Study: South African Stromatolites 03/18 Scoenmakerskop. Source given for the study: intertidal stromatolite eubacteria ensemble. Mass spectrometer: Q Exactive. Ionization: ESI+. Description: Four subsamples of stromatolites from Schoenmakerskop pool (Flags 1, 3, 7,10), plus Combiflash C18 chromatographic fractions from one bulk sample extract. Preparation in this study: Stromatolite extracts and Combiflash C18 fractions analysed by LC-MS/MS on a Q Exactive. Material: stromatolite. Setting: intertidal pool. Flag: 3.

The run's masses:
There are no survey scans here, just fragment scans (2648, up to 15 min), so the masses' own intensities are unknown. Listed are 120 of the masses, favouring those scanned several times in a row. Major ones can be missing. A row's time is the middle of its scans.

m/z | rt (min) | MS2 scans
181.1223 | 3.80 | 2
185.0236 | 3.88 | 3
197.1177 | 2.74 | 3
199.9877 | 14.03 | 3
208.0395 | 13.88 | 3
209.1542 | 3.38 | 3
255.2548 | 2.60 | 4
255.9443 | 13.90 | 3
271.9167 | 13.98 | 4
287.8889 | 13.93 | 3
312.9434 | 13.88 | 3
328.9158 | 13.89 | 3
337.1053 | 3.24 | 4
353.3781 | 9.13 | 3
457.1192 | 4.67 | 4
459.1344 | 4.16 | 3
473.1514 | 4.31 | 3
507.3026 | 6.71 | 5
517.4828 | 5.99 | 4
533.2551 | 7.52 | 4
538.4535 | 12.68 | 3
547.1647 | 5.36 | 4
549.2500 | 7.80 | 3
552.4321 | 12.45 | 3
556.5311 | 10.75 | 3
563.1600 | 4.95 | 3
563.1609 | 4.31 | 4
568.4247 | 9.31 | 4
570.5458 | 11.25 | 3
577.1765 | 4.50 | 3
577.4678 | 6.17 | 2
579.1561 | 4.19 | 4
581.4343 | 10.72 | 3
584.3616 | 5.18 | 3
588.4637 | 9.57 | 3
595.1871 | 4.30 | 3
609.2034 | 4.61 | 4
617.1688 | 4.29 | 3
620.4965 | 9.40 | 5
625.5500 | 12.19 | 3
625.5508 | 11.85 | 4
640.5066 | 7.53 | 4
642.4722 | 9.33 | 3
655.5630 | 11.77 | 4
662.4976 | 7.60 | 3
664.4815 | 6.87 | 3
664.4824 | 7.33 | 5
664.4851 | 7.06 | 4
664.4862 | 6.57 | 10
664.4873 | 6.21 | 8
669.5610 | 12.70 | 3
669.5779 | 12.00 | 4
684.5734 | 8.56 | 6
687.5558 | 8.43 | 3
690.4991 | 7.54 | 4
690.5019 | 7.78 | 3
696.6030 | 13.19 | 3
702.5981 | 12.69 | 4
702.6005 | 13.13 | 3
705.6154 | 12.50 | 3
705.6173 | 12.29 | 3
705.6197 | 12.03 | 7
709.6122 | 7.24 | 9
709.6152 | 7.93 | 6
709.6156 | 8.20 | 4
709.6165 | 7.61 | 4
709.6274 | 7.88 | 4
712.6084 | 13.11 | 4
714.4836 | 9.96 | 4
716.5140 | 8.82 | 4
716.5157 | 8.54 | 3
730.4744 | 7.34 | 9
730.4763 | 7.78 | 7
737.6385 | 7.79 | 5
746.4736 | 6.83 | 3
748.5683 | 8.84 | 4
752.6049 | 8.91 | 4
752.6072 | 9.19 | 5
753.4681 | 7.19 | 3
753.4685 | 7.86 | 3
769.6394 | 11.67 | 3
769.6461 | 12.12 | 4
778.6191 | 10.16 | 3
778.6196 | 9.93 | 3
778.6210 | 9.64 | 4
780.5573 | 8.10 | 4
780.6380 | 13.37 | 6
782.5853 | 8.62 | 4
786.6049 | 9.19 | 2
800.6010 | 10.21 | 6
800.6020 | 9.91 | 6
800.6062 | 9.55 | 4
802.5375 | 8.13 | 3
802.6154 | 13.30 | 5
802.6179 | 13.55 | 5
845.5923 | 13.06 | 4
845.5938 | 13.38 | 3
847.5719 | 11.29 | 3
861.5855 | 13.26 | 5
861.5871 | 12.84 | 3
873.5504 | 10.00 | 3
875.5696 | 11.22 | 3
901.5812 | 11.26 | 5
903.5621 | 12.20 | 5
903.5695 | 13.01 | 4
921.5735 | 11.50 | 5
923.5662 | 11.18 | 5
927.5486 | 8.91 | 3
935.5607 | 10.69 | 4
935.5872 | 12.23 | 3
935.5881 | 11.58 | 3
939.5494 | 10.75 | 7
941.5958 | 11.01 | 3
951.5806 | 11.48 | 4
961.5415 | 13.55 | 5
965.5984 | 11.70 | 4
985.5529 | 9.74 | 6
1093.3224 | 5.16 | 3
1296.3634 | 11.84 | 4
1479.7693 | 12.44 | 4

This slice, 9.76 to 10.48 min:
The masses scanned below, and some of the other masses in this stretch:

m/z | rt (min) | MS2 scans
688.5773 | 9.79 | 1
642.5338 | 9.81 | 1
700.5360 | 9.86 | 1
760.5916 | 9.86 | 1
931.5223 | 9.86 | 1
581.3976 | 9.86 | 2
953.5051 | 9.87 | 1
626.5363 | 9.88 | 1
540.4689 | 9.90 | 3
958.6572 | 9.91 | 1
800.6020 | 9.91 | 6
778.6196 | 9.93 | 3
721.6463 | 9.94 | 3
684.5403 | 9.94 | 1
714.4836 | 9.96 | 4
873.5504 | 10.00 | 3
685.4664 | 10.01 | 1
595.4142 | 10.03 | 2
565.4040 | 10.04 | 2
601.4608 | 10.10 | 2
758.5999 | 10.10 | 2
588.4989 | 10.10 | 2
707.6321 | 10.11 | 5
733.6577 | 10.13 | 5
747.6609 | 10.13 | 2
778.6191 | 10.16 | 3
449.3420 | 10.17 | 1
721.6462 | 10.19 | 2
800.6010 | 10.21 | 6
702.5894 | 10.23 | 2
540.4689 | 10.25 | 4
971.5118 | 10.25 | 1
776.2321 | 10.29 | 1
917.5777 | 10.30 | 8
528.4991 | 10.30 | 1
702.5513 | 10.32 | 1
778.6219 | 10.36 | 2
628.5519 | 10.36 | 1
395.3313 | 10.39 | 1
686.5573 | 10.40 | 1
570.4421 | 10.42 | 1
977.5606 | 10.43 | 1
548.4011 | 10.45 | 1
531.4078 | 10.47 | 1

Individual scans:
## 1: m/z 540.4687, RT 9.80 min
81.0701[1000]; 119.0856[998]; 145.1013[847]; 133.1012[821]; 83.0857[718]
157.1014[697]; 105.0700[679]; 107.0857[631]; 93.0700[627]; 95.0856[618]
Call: Low-mass fragments fit 157.1014 C12H13+, 145.1013 C11H13+, 133.1012 C10H13+, 119.0856 C9H11+, 107.0857 C8H11+, 105.0700 C8H9+, 95.0856 C7H11+, 93.0700 C7H9+, 83.0857 C6H11+, 81.0701 C6H9+.

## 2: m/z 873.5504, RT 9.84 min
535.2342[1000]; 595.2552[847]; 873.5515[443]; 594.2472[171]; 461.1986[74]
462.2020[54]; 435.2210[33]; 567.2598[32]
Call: C54H73N4O6+; most likely C54H72N4O6 as [M+H]+. No structure assigned. Class: Tetrapyrroles and derivatives.
Peaks: 462.2020 C26H28N3O5+; 535.2342 C32H31N4O4+; 594.2472 C34H34N4O6+•; 595.2552 C34H35N4O6+; 873.5515 C54H73N4O6+ precursor

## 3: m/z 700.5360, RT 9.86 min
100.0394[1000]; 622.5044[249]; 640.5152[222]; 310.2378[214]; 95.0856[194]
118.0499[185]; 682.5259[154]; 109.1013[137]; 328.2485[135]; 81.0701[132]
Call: C39H74NO9+; most likely C39H73NO9 as [M+H]+. No structure assigned.
Peaks: 81.0701 C6H9+; 95.0856 C7H11+; 100.0394 C4H6NO2+; 109.1013 C8H13+; 118.0499 C4H8NO3+; 310.2378 C18H32NO3+; 328.2485 C18H34NO4+; 622.5044 C37H68NO6+ (C2H6O3 lost); 640.5152 C37H70NO7+ (C2H4O2 lost); 682.5259 C39H72NO8+ (H2O lost)

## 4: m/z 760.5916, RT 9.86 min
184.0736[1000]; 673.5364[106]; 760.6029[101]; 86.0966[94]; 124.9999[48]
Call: C42H83NO8P+; most likely C42H82NO8P as [M+H]+. No structure assigned. Class: Glycerophospholipids.
Peaks: 86.0966 C5H12N+; 124.9999 C2H6O4P+; 184.0736 C5H15NO4P+

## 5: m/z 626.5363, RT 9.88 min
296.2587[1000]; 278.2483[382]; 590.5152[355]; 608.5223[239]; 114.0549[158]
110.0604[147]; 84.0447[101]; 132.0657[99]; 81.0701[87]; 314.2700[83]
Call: A weak lead: Cer 37:2;O5, C37H71NO6, [M+H]+.
Peaks: 81.0701 C6H9+; 84.0447 C4H6NO+; 110.0604 C6H8NO+; 114.0549 C5H8NO2+; 132.0657 C5H10NO3+; 278.2483 C18H32NO+; 296.2587 C18H34NO2+; 314.2700 C18H36NO3+; 590.5152 C37H68NO4+ (2 H2O lost); 608.5223 C37H70NO5+ (H2O lost)

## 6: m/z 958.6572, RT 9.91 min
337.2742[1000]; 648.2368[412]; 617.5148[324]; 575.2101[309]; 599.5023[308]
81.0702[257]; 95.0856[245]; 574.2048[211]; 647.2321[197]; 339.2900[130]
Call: Low-mass fragments fit 95.0856 C7H11+, 81.0702 C6H9+.

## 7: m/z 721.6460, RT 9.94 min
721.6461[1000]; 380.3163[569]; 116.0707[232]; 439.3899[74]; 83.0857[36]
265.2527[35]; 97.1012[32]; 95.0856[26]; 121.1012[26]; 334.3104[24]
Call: Low-mass fragments fit 116.0707 C5H10NO2+, 97.1012 C7H13+, 83.0857 C6H11+. Tentative formulas, best first: C44H85N2O5+, score 0.15.

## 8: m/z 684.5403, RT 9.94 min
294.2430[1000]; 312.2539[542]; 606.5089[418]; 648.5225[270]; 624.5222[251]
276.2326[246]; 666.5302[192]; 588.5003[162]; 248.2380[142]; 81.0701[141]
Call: C39H74NO8+; most likely C39H73NO8 as [M+H]+. No structure assigned.
Peaks: 81.0701 C6H9+; 248.2380 C17H30N+; 276.2326 C18H30NO+; 294.2430 C18H32NO2+; 312.2539 C18H34NO3+; 588.5003 C37H66NO4+; 606.5089 C37H68NO5+ (C2H6O3 lost); 624.5222 C37H70NO6+ (C2H4O2 lost); 648.5225 C39H70NO6+ (2 H2O lost); 666.5302 C39H72NO7+ (H2O lost)

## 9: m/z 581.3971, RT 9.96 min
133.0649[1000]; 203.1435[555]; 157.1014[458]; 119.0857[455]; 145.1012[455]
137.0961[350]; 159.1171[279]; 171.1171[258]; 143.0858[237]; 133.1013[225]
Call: C40H53O3+; most likely C40H52O3 as [M+H]+. No structure assigned. Class: Prenol lipids.
Peaks: 119.0857 C9H11+; 133.0649 C9H9O+; 133.1013 C10H13+; 137.0961 C9H13O+; 143.0858 C11H11+; 145.1012 C11H13+; 157.1014 C12H13+; 159.1171 C12H15+; 171.1171 C13H15+; 203.1435 C14H19O+
Structure candidates for C40H52O3 [M+H]+, most likely first: Phoenicoxanthin, CC(C=CC=C(C)C=CC1=C(C)C(=O)CCC1(C)C)=CC=CC=C(C)C=CC=C(C)C=CC1=C(C)C(=O)C(O)CC1(C)C 0.15; something else 0.85

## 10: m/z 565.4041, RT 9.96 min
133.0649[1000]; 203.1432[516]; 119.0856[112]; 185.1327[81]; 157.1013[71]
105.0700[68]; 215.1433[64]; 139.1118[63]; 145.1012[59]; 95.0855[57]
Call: Putatively Canthaxanthin (Euglenanone) (C40H52O2, [M+H]+): C(C=CC=C(C)C=CC=C(C)C=CC1=C(C)C(=O)CCC1(C)C)=C(C)C=CC=C(C)C=CC1=C(C)C(=O)CCC1(C)C. Class: Lipids and lipid-like molecules / Prenol lipids.
Peaks: 95.0855 C7H11+; 105.0700 C8H9+; 119.0856 C9H11+; 133.0649 C9H9O+; 139.1118 C9H15O+ (*C1=C(C)C(=O)CCC1(C)C); 145.1012 C11H13+; 157.1013 C12H13+; 185.1327 C14H17+; 203.1432 C14H19O+ (*C=C(C)C=CC1=C(C)C(=O)CCC1(C)C); 215.1433 C15H19O+

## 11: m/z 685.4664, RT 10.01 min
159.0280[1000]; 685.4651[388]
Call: Tentative composition C41H65O8+.
Peaks: 159.0280 C6H7O5+; 685.4651 C41H65O8+ precursor

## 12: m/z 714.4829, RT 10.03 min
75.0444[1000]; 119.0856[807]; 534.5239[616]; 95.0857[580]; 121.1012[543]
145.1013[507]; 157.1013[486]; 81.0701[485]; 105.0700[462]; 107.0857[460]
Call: Precursor ion composition C38H68NO11+; no structure assigned.
Peaks: 75.0444 C3H7O2+; 81.0701 C6H9+; 95.0857 C7H11+; 105.0700 C8H9+; 107.0857 C8H11+; 119.0856 C9H11+; 121.1012 C9H13+; 145.1013 C11H13+; 157.1013 C12H13+

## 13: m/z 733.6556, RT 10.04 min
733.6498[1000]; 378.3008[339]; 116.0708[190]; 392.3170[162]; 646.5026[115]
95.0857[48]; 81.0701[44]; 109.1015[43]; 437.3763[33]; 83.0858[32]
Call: Low-mass fragments fit 116.0708 C5H10NO2+, 109.1015 C8H13+, 95.0857 C7H11+, 83.0858 C6H11+, 81.0701 C6H9+.

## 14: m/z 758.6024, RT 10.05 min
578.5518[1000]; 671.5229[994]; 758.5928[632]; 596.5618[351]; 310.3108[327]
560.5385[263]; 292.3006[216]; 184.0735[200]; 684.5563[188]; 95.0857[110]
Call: Low-mass fragments fit 95.0857 C7H11+.

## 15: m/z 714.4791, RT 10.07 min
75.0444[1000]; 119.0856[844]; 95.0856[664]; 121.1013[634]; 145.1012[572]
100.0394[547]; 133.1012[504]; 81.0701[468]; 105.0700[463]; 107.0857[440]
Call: The ion is best explained as C38H68NO11+.
Peaks: 75.0444 C3H7O2+; 81.0701 C6H9+; 95.0856 C7H11+; 100.0394 C4H6NO2+; 105.0700 C8H9+; 107.0857 C8H11+; 119.0856 C9H11+; 121.1013 C9H13+; 133.1012 C10H13+; 145.1012 C11H13+

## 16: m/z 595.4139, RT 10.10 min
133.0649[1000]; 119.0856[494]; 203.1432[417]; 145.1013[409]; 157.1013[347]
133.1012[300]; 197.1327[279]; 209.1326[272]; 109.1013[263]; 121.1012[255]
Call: Tentative composition C41H55O3+.
Peaks: 109.1013 C8H13+; 119.0856 C9H11+; 121.1012 C9H13+; 133.0649 C9H9O+; 133.1012 C10H13+; 145.1013 C11H13+; 157.1013 C12H13+; 197.1327 C15H17+; 203.1432 C14H19O+; 209.1326 C16H17+

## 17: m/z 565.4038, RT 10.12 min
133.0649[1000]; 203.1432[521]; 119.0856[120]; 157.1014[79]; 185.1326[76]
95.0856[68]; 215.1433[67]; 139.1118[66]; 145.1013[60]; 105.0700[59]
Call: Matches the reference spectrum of Canthaxanthin (Euglenanone). Formula C40H52O2, ion [M+H]+, structure CC(C=CC=C(C)C=CC1=C(C)C(=O)CCC1(C)C)=CC=CC=C(C)C=CC=C(C)C=CC1=C(C)C(=O)CCC1(C)C. Compound class: Lipids and lipid-like molecules > Prenol lipids.
Peaks: 95.0856 C7H11+; 105.0700 C8H9+; 119.0856 C9H11+; 133.0649 C9H9O+; 139.1118 C9H15O+; 145.1013 C11H13+; 157.1014 C12H13+; 185.1326 C14H17+; 203.1432 C14H19O+; 215.1433 C15H19O+

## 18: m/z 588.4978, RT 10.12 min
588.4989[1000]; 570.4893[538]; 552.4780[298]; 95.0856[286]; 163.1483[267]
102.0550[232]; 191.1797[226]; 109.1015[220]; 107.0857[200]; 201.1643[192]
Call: C37H66NO4+; most likely C37H65NO4 as [M+H]+. No structure assigned. Class: Prenol lipids.
Peaks: 95.0856 C7H11+; 102.0550 C4H8NO2+; 107.0857 C8H11+; 109.1015 C8H13+; 163.1483 C12H19+; 191.1797 C14H23+; 201.1643 C15H21+; 552.4780 C37H62NO2+ (2 H2O lost); 570.4893 C37H64NO3+ (H2O lost); 588.4989 C37H66NO4+ precursor
Structure candidates for C37H65NO4 [M+H]+, most likely first: CC(=O)NCC(O)C(O)C(O)CCC(C)C1CCC2(C)C1CCC1(C)C2CCC2C3(C)CCCC(C)(C)C3CCC21C (in silico) 0.15; CC(=O)OC(CN)C(O)C(O)CCC(C)C1CCC2(C)C1CCC1(C)C2CCC2C3(C)CCCC(C)(C)C3CCC21C 0.07; something else 0.78

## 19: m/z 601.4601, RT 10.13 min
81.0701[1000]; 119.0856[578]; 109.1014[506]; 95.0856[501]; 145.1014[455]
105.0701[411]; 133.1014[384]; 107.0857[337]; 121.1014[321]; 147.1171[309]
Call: Low-mass fragments fit 147.1171 C11H15+, 145.1014 C11H13+, 133.1014 C10H13+, 121.1014 C9H13+, 119.0856 C9H11+, 109.1014 C8H13+, 107.0857 C8H11+, 105.0701 C8H9+, 95.0856 C7H11+, 81.0701 C6H9+. Tentative formulas, best first: C34H66O6P+, score 0.43; C41H61O3+, score 0.17.

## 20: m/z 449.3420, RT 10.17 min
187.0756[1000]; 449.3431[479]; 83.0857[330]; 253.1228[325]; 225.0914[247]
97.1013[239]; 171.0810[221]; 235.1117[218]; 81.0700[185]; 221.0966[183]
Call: C31H45O2+; most likely C31H44O2 as [M+H]+. No structure assigned. Class: Prenol lipids.
Peaks: 81.0700 C6H9+; 83.0857 C6H11+; 97.1013 C7H13+; 171.0810 C12H11O+; 187.0756 C12H11O2+; 221.0966 C16H13O+; 225.0914 C15H13O2+; 235.1117 C17H15O+; 253.1228 C17H17O2+; 449.3431 C31H45O2+ precursor

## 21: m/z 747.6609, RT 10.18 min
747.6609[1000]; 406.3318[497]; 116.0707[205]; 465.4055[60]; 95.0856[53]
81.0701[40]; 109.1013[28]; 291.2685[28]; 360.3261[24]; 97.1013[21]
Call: Low-mass fragments fit 116.0707 C5H10NO2+, 109.1013 C8H13+, 95.0856 C7H11+, 81.0701 C6H9+. Tentative formulas, best first: C46H87N2O5+, score 0.13.

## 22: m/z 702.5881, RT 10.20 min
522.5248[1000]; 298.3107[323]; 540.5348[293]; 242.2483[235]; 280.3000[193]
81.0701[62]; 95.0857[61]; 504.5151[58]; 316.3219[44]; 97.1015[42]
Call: A weak lead: HexCer 34:0;O2, C40H79NO8, [M+H]+.
Peaks: 81.0701 C6H9+; 95.0857 C7H11+; 97.1015 C7H13+; 242.2483 C15H32NO+; 280.3000 C19H38N+; 298.3107 C19H40NO+; 316.3219 C19H42NO2+; 504.5151 C34H66NO+; 522.5248 C34H68NO2+; 540.5348 C34H70NO3+

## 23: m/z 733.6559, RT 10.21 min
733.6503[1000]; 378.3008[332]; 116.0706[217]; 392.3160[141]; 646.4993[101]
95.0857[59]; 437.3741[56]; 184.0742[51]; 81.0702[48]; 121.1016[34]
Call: Low-mass fragments fit 121.1016 C9H13+, 116.0706 C5H10NO2+, 95.0857 C7H11+, 81.0702 C6H9+.

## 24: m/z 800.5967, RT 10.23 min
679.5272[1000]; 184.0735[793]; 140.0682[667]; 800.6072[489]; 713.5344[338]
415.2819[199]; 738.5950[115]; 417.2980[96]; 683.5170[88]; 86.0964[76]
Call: Low-mass fragments fit 86.0964 C5H12N+.

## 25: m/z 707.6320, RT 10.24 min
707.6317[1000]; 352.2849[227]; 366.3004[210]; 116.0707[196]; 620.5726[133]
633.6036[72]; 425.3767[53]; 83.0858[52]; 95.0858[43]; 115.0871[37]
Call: Low-mass fragments fit 116.0707 C5H10NO2+, 115.0871 C5H11N2O+, 95.0858 C7H11+, 83.0858 C6H11+. Tentative formulas, best first: C43H83N2O5+, score 0.17.

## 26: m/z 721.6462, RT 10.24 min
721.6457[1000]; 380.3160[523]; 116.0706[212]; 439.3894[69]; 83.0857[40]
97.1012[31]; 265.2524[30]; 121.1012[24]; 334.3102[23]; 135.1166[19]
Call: Low-mass fragments fit 116.0706 C5H10NO2+, 97.1012 C7H13+, 83.0857 C6H11+. Tentative formulas, best first: C44H85N2O5+, score 0.16.

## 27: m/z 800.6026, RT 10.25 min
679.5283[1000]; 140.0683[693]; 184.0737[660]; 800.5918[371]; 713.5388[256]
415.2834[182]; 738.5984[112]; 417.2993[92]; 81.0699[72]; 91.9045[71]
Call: Low-mass fragments fit 81.0699 C6H9+.

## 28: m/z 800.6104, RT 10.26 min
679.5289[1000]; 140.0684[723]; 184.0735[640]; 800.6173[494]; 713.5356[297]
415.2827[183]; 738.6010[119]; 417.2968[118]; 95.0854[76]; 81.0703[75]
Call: Low-mass fragments fit 95.0854 C7H11+, 81.0703 C6H9+.

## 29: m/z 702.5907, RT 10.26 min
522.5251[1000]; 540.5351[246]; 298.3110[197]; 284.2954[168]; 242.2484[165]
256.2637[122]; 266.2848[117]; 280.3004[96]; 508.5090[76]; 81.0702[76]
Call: A weak lead: HexCer 34:0;O2, C40H79NO8, [M+H]+.
Peaks: 81.0702 C6H9+; 242.2484 C15H32NO+; 256.2637 C16H34NO+; 266.2848 C18H36N+; 280.3004 C19H38N+; 284.2954 C18H38NO+; 298.3110 C19H40NO+; 508.5090 C33H66NO2+; 522.5251 C34H68NO2+; 540.5351 C34H70NO3+

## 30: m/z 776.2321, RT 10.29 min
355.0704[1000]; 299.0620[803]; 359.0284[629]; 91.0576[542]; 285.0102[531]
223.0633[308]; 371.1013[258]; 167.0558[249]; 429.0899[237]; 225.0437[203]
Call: Reads as siloxane background ion.

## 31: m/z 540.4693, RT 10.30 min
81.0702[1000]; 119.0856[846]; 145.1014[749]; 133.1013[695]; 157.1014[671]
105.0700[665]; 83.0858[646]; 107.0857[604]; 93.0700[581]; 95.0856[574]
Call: Low-mass fragments fit 157.1014 C12H13+, 145.1014 C11H13+, 133.1013 C10H13+, 119.0856 C9H11+, 107.0857 C8H11+, 105.0700 C8H9+, 95.0856 C7H11+, 93.0700 C7H9+, 83.0858 C6H11+, 81.0702 C6H9+.

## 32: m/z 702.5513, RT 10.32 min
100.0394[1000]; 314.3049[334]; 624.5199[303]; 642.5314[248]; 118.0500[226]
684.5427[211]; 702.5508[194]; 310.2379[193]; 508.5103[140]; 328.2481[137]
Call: C39H76NO9+; most likely C39H75NO9 as [M+H]+. No structure assigned.
Peaks: 100.0394 C4H6NO2+; 118.0500 C4H8NO3+; 310.2379 C18H32NO3+; 314.3049 C19H40NO2+; 328.2481 C18H34NO4+; 508.5103 C33H66NO2+; 624.5199 C37H70NO6+ (C2H6O3 lost); 642.5314 C37H72NO7+ (C2H4O2 lost); 684.5427 C39H74NO8+ (H2O lost); 702.5508 C39H76NO9+ precursor

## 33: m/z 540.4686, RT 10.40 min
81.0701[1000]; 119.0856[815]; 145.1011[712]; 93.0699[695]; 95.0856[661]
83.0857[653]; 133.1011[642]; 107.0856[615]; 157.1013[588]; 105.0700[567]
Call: Low-mass fragments fit 157.1013 C12H13+, 145.1011 C11H13+, 133.1011 C10H13+, 119.0856 C9H11+, 107.0856 C8H11+, 105.0700 C8H9+, 95.0856 C7H11+, 93.0699 C7H9+, 83.0857 C6H11+, 81.0701 C6H9+.

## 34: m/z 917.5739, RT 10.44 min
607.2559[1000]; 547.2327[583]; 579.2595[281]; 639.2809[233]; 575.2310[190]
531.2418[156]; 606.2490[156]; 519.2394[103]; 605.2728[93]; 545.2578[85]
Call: Tentative composition C56H77N4O7+. This scan alone may not settle the call.
Peaks: 547.2327 C33H31N4O4+; 575.2310 C34H31N4O5+; 579.2595 C34H35N4O5+; 605.2728 C36H37N4O5+; 606.2490 C37H36NO7+; 607.2559 C35H35N4O6+; 639.2809 C36H39N4O7+
Structure candidates for C56H76N4O7 [M+H]+, most likely first: C=Cc1c(C)c2cc3nc(c4c5nc(cc6[nH]c(cc1[nH]2)c(C)c6CC)C(C)=C5C(=O)OC4(OC)C(=O)OC)C(CCC(=O)OCC=C(C)CCCC(C)CCCC(C)CCCC(C)C)C3C 0.26; C=Cc1c2[nH]c(c1C)C=C1N=C(C(=C(O)C(=O)OC)C3=NC(=CC4=NC(=C2)C(C)=C4CC)C(C)=C3C(=O)OC)C(CCC(=O)OCC=C(C)CCCC(C)CCCC(C)CCCC(C)C)C1C 0.06; something else 0.68

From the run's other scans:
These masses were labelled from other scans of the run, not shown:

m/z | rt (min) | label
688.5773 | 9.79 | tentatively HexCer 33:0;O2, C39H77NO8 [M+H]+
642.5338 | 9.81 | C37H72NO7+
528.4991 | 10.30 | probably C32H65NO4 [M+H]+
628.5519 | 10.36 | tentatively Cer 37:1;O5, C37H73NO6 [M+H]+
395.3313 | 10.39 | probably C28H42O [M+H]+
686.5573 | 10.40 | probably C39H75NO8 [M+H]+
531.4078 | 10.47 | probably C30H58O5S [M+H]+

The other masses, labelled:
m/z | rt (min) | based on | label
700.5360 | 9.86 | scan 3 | probably C39H73NO9 [M+H]+
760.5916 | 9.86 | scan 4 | probably C42H82NO8P [M+H]+
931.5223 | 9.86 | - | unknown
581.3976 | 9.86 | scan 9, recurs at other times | probably C40H52O3 [M+H]+ (perhaps background, or a peak's tail)
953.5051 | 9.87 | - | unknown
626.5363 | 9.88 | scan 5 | tentatively Cer 37:2;O5, C37H71NO6 [M+H]+
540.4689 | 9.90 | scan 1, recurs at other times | unknown (perhaps background, or a peak's tail)
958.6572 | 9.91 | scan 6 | unknown
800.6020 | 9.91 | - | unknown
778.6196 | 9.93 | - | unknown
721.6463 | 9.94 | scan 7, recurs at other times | unknown (perhaps background, or a peak's tail)
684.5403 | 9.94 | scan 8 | probably C39H73NO8 [M+H]+
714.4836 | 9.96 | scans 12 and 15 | C38H68NO11+
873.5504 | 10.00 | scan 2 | probably C54H72N4O6 [M+H]+
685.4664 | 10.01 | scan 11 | tentatively C41H65O8+
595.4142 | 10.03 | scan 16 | tentatively C41H55O3+
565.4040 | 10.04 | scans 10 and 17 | putatively Canthaxanthin (Euglenanone), C40H52O2 [M+H]+
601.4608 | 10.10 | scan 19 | unknown
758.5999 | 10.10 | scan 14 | unknown
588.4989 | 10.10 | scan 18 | probably C37H65NO4 [M+H]+
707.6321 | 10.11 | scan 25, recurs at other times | unknown (perhaps background, or a peak's tail)
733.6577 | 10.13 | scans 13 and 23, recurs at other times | unknown (perhaps background, or a peak's tail)
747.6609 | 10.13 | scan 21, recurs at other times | unknown (perhaps background, or a peak's tail)
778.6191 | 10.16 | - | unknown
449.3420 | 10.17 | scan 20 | probably C31H44O2 [M+H]+
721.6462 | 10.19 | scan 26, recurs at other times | unknown (perhaps background, or a peak's tail)
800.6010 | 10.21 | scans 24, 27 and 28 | unknown
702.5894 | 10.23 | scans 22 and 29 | tentatively HexCer 34:0;O2, C40H79NO8 [M+H]+
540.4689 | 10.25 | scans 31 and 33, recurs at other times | unknown (perhaps background, or a peak's tail)
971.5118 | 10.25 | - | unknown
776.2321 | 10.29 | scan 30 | probably a siloxane background ion
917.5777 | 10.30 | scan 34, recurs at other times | tentatively C56H77N4O7+ (perhaps background, or a peak's tail)
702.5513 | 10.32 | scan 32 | probably C39H75NO9 [M+H]+
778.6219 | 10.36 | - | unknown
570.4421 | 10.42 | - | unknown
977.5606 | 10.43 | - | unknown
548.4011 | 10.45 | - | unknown